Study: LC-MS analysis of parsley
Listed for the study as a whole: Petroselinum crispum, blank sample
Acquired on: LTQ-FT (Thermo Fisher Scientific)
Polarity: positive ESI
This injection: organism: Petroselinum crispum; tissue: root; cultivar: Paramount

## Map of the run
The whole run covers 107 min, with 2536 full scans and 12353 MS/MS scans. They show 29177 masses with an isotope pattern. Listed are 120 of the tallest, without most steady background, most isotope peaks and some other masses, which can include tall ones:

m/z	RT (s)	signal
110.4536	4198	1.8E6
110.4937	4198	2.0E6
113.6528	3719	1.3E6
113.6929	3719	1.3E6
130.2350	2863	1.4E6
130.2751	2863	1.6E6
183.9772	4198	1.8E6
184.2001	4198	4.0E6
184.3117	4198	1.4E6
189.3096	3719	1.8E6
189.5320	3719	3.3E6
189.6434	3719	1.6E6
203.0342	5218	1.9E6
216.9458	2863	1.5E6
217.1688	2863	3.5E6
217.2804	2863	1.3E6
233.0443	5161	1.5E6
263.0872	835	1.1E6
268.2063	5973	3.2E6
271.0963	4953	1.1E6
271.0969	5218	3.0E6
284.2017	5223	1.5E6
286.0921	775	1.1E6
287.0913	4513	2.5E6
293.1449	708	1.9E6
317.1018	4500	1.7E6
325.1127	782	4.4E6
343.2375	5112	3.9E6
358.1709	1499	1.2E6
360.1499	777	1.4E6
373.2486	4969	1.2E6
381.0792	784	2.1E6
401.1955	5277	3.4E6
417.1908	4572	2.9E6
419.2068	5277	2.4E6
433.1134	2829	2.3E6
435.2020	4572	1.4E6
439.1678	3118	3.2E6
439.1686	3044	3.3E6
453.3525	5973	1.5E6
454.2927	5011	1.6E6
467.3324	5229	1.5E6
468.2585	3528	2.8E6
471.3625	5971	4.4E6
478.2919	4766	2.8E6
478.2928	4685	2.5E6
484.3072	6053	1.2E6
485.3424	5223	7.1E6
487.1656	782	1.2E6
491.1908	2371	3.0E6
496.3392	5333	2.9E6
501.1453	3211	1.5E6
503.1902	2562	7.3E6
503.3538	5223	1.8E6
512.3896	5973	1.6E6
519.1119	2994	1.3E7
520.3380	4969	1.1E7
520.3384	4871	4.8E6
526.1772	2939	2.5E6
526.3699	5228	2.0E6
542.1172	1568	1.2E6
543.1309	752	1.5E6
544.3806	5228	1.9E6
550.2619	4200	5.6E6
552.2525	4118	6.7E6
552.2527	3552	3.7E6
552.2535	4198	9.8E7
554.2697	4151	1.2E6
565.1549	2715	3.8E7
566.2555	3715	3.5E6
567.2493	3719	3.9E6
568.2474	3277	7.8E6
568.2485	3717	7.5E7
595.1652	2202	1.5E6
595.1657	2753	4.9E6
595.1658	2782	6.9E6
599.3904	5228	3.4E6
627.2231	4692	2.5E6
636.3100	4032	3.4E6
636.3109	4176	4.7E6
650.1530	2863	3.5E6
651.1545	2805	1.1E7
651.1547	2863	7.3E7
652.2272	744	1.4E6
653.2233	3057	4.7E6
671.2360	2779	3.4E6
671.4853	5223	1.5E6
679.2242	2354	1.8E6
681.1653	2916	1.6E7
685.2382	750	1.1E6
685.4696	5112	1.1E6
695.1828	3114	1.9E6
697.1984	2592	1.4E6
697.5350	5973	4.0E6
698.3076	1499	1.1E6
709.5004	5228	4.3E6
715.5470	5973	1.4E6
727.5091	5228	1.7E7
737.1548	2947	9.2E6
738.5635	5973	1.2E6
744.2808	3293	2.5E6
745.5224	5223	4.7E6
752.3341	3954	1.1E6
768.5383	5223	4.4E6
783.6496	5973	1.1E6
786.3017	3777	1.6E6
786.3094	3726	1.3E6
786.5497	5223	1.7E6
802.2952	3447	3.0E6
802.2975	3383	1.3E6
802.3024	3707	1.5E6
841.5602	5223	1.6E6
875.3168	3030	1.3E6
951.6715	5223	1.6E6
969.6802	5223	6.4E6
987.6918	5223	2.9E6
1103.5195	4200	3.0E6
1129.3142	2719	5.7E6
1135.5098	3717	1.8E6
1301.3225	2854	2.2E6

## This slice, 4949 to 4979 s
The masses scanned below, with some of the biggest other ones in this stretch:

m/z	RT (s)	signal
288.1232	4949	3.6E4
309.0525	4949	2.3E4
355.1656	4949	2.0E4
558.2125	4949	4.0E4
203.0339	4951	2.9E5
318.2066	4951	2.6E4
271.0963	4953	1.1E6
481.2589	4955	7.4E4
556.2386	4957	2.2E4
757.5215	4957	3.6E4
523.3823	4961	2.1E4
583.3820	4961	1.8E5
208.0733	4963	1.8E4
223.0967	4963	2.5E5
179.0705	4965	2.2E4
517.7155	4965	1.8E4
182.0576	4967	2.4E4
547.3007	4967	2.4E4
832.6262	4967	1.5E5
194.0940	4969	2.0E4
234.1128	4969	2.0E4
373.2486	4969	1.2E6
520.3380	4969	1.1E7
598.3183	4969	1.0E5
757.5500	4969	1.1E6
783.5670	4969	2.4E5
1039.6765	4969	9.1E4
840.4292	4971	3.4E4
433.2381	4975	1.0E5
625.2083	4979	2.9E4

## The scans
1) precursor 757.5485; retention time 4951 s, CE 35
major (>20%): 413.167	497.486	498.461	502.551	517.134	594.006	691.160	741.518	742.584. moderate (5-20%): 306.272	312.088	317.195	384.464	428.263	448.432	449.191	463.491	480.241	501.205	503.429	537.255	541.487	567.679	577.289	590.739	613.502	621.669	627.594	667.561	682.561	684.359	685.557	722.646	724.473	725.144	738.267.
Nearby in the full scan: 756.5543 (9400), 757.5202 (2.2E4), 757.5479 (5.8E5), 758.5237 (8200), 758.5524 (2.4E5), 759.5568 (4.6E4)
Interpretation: A weak lead: PE 36:4, C41H74NO8P, [M+NH4]+. Much of the strong signal is not assigned to this ion.

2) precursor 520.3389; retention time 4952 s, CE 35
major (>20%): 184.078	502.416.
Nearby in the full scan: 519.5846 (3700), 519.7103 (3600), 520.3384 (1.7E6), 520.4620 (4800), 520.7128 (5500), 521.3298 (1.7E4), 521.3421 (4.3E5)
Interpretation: Tentative composition C26H51NO7P+. Much of the strong signal is not assigned to this ion.

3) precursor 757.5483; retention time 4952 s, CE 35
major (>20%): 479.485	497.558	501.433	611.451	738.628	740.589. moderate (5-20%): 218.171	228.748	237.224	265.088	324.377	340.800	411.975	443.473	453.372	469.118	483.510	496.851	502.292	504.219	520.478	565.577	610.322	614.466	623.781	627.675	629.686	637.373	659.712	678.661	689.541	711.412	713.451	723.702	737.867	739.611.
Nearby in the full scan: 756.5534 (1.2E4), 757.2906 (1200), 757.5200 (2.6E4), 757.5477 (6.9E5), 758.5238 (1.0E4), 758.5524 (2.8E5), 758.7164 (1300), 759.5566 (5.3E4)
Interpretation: Tentative composition C41H78N2O8P+.

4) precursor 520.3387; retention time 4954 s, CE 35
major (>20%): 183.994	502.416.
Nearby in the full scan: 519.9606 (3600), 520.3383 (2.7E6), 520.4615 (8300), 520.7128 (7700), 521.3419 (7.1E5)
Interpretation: Tentative composition C26H51NO7P+. This scan alone may not settle the call. Much of the strong signal is not assigned to this ion.

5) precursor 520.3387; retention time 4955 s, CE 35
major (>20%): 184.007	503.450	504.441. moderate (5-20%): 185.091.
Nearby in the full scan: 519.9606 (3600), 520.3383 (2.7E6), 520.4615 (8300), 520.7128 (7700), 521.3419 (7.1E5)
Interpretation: Tentative composition C26H51NO7P+. This scan alone may not settle the call. Much of the strong signal is not assigned to this ion.

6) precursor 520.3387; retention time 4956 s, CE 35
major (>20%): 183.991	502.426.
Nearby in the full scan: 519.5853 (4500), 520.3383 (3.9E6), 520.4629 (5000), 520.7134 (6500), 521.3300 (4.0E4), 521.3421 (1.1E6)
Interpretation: Tentative composition C26H51NO7P+. This scan alone may not settle the call. Much of the strong signal is not assigned to this ion.

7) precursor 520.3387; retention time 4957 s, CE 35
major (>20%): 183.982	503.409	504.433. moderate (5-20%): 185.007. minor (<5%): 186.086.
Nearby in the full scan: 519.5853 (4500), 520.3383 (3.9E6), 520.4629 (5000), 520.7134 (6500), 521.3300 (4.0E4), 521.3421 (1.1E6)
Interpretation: Tentative composition C26H51NO7P+. This scan alone may not settle the call. Much of the strong signal is not assigned to this ion.

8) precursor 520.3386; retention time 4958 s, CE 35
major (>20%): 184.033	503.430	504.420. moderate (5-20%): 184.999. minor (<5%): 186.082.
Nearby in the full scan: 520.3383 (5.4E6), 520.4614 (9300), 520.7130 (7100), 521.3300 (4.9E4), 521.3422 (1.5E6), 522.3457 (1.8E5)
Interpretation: Tentative composition C26H51NO7P+. This scan alone may not settle the call. Much of the strong signal is not assigned to this ion.

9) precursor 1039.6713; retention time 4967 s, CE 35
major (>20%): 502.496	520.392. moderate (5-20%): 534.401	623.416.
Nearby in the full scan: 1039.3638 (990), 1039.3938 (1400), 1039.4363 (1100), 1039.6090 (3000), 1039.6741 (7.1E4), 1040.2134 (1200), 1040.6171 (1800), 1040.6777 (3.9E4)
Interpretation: Tentative composition C52H101N2O14P2+. This ion alone may not settle the call. Much of the strong signal is not assigned to this ion.

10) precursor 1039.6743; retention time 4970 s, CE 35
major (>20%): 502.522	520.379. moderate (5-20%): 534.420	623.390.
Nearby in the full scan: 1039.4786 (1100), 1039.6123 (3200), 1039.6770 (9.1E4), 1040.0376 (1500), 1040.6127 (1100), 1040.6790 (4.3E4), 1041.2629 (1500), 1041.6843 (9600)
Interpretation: Tentative composition C52H101N2O14P2+. This ion alone may not settle the call. Much of the strong signal is not assigned to this ion.

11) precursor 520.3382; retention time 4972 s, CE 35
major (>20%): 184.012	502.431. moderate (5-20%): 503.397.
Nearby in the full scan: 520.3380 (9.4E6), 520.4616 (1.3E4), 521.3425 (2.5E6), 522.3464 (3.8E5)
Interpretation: Tentative composition C26H51NO7P+. This scan alone may not settle the call. Much of the strong signal is not assigned to this ion.

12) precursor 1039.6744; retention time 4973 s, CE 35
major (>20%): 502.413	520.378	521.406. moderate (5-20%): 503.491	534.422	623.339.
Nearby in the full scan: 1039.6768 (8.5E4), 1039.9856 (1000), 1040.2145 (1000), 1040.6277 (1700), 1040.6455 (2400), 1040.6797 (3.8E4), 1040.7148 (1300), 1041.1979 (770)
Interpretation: Tentative composition C52H101N2O14P2+. This ion alone may not settle the call. Much of the strong signal is not assigned to this ion.

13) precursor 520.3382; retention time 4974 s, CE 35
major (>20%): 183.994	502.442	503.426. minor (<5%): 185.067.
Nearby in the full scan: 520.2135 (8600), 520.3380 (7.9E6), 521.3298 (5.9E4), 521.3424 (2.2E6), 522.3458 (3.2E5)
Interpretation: Tentative composition C26H51NO7P+. This scan alone may not settle the call. Much of the strong signal is not assigned to this ion.

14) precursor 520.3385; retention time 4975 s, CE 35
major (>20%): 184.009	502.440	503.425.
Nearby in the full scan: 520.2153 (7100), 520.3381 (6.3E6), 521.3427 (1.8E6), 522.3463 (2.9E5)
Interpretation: Tentative composition C26H51NO7P+. This scan alone may not settle the call. Much of the strong signal is not assigned to this ion.

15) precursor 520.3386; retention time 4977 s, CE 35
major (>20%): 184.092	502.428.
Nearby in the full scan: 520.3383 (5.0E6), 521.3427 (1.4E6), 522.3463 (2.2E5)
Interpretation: Tentative composition C26H51NO7P+. This scan alone may not settle the call. Much of the strong signal is not assigned to this ion.

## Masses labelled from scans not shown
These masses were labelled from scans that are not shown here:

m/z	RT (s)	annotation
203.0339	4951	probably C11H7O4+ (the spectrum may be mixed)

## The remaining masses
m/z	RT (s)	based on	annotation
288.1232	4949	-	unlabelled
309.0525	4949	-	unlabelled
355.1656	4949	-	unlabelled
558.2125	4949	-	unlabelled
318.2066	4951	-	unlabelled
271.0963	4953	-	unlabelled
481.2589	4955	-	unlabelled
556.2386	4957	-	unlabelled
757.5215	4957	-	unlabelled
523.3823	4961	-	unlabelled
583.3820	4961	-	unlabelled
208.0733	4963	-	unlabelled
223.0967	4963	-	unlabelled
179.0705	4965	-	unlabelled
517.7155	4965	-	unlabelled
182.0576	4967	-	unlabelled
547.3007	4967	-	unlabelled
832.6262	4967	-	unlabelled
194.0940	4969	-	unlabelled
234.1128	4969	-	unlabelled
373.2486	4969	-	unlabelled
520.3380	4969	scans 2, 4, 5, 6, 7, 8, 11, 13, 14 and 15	tentatively C26H51NO7P+ (the spectrum may be mixed)
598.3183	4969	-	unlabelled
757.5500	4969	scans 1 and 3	tentatively PE 36:4, C41H74NO8P [M+NH4]+ (the spectrum may be mixed)
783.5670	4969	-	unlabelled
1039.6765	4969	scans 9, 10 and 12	tentatively C52H101N2O14P2+ (the spectrum may be mixed)
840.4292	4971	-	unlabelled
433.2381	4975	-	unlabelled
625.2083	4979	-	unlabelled